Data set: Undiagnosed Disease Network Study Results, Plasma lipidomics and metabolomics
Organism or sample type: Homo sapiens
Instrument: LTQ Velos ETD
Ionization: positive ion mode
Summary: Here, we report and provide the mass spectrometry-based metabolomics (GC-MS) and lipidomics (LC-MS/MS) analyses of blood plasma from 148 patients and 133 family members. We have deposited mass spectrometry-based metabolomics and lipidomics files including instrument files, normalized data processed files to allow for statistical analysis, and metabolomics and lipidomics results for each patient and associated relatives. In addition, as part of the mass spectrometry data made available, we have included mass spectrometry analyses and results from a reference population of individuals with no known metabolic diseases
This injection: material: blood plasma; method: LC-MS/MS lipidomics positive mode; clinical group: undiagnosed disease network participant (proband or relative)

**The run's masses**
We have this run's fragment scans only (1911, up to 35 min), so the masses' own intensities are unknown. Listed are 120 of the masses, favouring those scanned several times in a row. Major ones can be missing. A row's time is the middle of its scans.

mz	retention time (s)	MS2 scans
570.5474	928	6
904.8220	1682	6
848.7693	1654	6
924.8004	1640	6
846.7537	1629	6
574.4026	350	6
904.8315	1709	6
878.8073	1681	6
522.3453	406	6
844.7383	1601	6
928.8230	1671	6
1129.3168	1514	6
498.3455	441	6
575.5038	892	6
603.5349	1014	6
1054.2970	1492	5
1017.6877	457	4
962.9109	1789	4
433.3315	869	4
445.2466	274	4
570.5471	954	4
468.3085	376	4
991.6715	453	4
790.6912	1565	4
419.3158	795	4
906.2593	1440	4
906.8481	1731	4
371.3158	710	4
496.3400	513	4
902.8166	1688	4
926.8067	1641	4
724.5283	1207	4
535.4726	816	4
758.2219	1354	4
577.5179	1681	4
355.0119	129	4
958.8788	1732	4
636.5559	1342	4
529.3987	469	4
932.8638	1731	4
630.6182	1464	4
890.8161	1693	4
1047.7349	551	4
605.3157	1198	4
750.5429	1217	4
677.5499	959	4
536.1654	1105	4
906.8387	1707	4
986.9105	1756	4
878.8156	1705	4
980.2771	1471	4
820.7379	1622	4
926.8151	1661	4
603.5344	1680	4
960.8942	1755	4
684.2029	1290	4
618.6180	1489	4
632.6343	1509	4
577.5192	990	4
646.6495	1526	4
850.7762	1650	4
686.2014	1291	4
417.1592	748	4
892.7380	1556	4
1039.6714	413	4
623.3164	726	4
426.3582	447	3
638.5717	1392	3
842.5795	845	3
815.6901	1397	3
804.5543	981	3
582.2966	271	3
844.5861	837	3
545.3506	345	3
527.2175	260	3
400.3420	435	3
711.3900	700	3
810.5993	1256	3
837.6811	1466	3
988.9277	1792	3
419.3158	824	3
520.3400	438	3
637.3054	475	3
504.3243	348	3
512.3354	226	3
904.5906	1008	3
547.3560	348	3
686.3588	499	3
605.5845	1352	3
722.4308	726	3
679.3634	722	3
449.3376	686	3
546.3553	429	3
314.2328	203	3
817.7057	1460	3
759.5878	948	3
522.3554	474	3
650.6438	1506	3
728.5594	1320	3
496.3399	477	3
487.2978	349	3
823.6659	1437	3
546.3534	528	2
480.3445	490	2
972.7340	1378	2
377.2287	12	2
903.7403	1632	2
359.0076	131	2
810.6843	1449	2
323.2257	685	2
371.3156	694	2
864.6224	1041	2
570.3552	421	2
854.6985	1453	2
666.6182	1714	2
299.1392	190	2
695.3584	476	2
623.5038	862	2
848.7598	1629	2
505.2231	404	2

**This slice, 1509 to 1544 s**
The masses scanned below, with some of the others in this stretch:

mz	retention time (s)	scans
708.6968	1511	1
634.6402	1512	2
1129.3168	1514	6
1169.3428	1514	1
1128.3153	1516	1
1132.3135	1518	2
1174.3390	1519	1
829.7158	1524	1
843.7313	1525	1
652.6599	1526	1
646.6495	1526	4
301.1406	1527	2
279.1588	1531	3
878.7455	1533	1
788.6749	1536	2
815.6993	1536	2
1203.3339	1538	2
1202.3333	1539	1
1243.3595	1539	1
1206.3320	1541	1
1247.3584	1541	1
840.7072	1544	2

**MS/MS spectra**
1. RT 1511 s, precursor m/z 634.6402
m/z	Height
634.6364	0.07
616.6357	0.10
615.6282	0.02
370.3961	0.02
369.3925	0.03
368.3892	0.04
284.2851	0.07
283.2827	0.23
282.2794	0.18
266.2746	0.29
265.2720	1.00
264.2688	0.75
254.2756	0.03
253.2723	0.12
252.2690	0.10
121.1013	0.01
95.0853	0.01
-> Ion formula probably C42H82NO2+. What was isolated is the M+2 isotope of that ion.

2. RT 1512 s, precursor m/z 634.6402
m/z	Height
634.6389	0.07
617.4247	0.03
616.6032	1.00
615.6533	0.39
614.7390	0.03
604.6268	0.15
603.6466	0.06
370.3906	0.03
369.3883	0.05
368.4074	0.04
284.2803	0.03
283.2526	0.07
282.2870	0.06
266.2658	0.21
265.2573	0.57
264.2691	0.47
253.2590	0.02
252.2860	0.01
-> Tentatively the lipid Cer 42:1;O2 (C42H83NO3, [M+H-H2O]+). What was isolated is the M+2 isotope of that ion. Confidence 0.58.

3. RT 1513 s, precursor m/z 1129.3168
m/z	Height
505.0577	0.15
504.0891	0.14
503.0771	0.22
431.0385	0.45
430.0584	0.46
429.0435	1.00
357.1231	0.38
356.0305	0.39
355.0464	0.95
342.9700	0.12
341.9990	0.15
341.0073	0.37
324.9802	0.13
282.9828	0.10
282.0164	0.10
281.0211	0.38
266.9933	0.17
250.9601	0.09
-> Reads as siloxane background ion. A better scan would help confirm this. Confidence 0.93.

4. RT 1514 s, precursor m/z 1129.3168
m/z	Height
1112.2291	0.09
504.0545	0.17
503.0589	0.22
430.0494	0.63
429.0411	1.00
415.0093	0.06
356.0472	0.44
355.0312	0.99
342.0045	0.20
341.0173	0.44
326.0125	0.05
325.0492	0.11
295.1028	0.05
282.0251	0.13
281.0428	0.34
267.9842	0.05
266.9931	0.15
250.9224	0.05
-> Reads as siloxane background ion. A better scan would help confirm this. Confidence 0.93.

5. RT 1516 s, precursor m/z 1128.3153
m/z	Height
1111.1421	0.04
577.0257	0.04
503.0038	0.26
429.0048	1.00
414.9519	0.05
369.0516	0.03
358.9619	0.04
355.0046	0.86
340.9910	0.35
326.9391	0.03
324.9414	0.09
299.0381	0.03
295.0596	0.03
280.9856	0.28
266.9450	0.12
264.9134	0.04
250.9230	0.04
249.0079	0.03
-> Reads as siloxane background ion. A better scan would help confirm this. Confidence 0.93.

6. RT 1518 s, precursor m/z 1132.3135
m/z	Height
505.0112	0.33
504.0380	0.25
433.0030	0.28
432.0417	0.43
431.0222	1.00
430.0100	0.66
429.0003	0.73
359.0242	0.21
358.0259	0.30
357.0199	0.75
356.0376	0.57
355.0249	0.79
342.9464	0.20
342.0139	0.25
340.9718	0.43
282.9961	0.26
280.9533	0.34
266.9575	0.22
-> Reads as siloxane background ion. A better scan would help confirm this. Confidence 0.93.

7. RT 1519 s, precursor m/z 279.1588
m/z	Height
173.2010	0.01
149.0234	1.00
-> Ion C16H23O4+, likely [M+H]+ of C16H22O4; structure open. Confidence 0.83. Likely class: Benzene and substituted derivatives.
Assigned peaks: 149.0234: C8H5O3+
Possible structures for C16H22O4 [M+H]+ (probability): Dibutyl phthalate, CCCCOC(=O)c1ccccc1C(=O)OCCCC 27% | Diisobutyl phthalate, CC(C)COC(=O)c1ccccc1C(=O)OCC(C)C 7% | Octyl hydrogen phthalate, CCCCCCCCOC(=O)c1ccccc1C(=O)O 6% | MEHP, CCCCC(CC)COC(=O)c1ccccc1C(=O)O 5% | something else 55%

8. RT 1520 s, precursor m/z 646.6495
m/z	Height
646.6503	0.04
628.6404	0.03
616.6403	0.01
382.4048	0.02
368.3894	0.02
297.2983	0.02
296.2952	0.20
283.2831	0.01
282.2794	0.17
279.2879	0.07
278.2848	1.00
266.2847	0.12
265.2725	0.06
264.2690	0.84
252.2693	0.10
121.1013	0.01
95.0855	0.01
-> [M+H-H2O]+ of Cer 43:1;O2, C43H85NO3 (rule-based lipid annotation).
Assigned peaks: 252.2693: C17H34N+ | 264.2690: C18H34N+ | 266.2847: C18H36N+ | 278.2848: C19H36N+ | 282.2794: C18H36NO+ | 296.2952: C19H38NO+ | 646.6503: precursor

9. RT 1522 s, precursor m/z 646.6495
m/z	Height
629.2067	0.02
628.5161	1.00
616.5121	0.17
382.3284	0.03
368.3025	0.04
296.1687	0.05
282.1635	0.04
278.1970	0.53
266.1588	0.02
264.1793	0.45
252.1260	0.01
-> Composition C43H84NO2+; not identified further. A better scan would help confirm this. Some main peaks are unassigned, so the spectrum may be mixed.

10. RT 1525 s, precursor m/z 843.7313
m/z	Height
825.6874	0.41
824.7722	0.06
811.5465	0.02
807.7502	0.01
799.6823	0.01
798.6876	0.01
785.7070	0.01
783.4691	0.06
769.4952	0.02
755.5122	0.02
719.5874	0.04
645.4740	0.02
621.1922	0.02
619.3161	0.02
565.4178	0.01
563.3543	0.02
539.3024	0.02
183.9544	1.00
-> Composition C49H100N2O6P+; not identified further. A better scan would help confirm this.

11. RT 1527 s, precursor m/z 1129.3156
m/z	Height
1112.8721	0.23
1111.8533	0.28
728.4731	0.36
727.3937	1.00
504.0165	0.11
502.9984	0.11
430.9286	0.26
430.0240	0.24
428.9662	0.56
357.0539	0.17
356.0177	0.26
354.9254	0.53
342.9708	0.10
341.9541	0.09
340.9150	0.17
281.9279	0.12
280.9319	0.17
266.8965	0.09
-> Reads as siloxane background ion. A better scan would help confirm this. Confidence 0.93.

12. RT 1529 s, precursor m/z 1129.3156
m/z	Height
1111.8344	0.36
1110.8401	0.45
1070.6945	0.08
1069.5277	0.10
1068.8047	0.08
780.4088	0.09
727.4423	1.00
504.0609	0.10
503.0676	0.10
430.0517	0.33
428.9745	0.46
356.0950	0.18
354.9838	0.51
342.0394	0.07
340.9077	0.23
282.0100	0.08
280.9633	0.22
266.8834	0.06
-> Reads as siloxane background ion. A better scan would help confirm this. Confidence 0.93.

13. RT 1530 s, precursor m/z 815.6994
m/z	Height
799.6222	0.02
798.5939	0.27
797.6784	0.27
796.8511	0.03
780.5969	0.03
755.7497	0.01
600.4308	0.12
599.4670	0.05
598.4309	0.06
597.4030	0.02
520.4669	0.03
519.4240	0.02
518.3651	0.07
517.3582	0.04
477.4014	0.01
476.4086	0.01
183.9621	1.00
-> Ion formula probably C47H96N2O6P+. Some main peaks are unassigned, so the spectrum may be mixed.

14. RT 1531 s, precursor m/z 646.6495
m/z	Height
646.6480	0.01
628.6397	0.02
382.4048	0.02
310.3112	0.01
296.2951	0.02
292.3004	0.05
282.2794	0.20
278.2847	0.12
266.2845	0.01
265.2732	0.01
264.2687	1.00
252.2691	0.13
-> Fragments are those of a ceramide. Mass fits Cer 18:1;O2/25:0, C43H85NO3, as [M+H-H2O]+.
Assigned peaks: 252.2691: C17H34N+ | 264.2687: C18H34N+ | 278.2847: C19H36N+ | 282.2794: C18H36NO+ | 292.3004: C20H38N+ | 646.6480: precursor

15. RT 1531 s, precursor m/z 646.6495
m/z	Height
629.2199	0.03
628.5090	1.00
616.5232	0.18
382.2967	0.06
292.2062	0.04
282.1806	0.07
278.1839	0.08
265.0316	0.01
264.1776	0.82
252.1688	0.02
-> Composition C43H84NO2+; not identified further. A better scan would help confirm this. Some main peaks are unassigned, so the spectrum may be mixed.

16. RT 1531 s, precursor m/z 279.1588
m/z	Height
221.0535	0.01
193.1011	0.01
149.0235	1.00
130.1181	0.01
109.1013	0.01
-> Ion C16H23O4+, likely [M+H]+ of C16H22O4; structure open. Confidence 0.90. Likely class: Benzene and substituted derivatives.
Assigned peaks: 149.0235: C8H5O3+

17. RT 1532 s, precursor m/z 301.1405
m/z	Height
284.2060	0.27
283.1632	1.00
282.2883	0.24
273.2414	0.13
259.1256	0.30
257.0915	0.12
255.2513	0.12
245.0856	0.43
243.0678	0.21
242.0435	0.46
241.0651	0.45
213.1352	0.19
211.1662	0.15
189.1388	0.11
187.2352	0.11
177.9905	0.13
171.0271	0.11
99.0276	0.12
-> Ion formula probably C16H22NaO4+. A better scan would help confirm this. Some main peaks are unassigned, so the spectrum may be mixed.

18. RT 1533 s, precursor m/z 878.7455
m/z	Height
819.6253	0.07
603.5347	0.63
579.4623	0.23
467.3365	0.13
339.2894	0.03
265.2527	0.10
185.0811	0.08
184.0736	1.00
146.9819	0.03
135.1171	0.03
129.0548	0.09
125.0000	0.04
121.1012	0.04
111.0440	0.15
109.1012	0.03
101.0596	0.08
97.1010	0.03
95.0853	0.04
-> Small ions: 129.0548 C6H9O3+, 111.0440 C6H7O2+, 101.0596 C5H9O2+. No formula scored well. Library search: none.

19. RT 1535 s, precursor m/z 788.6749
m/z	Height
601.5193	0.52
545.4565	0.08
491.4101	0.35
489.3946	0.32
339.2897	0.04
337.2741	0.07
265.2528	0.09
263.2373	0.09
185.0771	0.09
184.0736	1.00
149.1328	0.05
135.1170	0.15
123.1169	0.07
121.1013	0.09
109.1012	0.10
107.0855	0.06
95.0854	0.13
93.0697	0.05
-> triacylglycerol; TG 46:4; C49H86O6; [M+NH4]+. Sum composition; the individual chains are not resolved.
Assigned peaks: 93.0697: C7H9+ | 95.0854: C7H11+ | 107.0855: C8H11+ | 109.1012: C8H13+ | 121.1013: C9H13+ | 123.1169: C9H15+ | 135.1170: C10H15+ | 149.1328: C11H17+ | 263.2373: C18H31O+ | 265.2528: C18H33O+ | 337.2741: C21H37O3+ | 339.2897: C21H39O3+ | 489.3946: C31H53O4+ | 491.4101: C31H55O4+ | 545.4565: C35H61O4+ | 601.5193: C39H69O4+

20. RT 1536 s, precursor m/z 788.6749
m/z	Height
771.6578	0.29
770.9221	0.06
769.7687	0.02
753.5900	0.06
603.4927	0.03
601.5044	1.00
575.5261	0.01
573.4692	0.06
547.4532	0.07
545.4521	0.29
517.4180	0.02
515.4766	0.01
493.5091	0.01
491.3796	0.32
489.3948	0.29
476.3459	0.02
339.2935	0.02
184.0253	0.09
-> Ion formula probably C49H90NO6+. Confidence 0.83. Likely class: Glycerolipids.
Assigned peaks: 489.3948: C31H53O4+ | 601.5044: C38H67NO4+•

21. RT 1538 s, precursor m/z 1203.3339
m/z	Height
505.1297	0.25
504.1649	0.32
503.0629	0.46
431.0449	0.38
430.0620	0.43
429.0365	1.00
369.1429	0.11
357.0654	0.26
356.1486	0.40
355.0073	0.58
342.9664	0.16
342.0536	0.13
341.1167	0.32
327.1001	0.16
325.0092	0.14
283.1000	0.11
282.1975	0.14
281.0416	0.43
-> Reads as siloxane background ion. A better scan would help confirm this. Confidence 0.93.

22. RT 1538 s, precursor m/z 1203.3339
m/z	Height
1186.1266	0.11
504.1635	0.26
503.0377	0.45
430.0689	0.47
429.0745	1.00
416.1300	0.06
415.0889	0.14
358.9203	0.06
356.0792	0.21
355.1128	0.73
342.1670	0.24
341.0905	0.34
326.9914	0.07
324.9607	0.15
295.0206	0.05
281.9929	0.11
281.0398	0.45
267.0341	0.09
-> Reads as siloxane background ion. A better scan would help confirm this. Confidence 0.93.

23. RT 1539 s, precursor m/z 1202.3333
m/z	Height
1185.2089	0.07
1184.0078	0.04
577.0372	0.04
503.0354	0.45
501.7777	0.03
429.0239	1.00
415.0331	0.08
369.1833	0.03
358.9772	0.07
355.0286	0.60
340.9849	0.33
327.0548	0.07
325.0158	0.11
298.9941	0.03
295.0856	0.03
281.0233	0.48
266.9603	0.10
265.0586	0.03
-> Reads as siloxane background ion. A better scan would help confirm this. Confidence 0.93.

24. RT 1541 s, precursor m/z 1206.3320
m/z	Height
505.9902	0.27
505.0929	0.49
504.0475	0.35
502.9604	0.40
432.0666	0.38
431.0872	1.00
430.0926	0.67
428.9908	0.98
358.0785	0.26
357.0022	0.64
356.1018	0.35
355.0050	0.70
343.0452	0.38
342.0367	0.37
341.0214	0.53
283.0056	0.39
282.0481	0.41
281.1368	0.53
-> Reads as siloxane background ion. A better scan would help confirm this. Confidence 0.93.

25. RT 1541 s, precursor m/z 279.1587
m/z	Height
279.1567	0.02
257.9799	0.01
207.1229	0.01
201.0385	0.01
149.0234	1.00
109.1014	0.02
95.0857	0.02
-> Tentatively Dibutyl phthalate, CCCCOC(=O)c1ccccc1C(=O)OCCCC or a related isomer (C16H22O4, [M+H]+). Confidence 0.52. Likely class: Benzene and substituted derivatives.
Assigned peaks: 149.0234: C8H5O3+ | 279.1567: precursor

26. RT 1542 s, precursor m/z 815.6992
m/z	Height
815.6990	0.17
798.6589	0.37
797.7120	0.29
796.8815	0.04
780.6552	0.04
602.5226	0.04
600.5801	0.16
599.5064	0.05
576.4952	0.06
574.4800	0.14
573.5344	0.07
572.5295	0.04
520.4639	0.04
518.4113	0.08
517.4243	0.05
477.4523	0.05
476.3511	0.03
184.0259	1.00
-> Ion formula probably C47H96N2O6P+.

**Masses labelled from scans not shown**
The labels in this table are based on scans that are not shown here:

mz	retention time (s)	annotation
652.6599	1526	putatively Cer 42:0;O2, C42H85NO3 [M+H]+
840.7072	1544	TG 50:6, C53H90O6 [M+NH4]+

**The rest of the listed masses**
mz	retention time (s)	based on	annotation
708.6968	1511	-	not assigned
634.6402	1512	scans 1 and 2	perhaps an isotope peak of C42H82NO2+
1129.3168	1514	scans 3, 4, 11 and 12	probably a siloxane background ion
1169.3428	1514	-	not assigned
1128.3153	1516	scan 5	probably a siloxane background ion
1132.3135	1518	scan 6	probably a siloxane background ion
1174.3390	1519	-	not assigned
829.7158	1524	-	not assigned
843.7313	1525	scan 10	probably C49H100N2O6P+
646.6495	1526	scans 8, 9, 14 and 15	Cer 43:1;O2, C43H85NO3 [M+H-H2O]+
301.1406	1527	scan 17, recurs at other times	tentatively C16H22NaO4+ (the spectrum may be mixed) (perhaps background, or a peak's tail)
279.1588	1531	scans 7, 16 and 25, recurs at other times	tentatively Dibutyl phthalate or an isomer, C16H22O4 [M+H]+, usually a lab contaminant (perhaps background, or a peak's tail)
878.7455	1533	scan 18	not assigned
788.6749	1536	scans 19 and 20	TG 46:4, C49H86O6 [M+NH4]+
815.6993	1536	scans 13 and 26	tentatively C47H96N2O6P+ (the spectrum may be mixed)
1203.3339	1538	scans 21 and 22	probably a siloxane background ion
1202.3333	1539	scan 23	probably a siloxane background ion
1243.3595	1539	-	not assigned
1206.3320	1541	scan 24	probably a siloxane background ion
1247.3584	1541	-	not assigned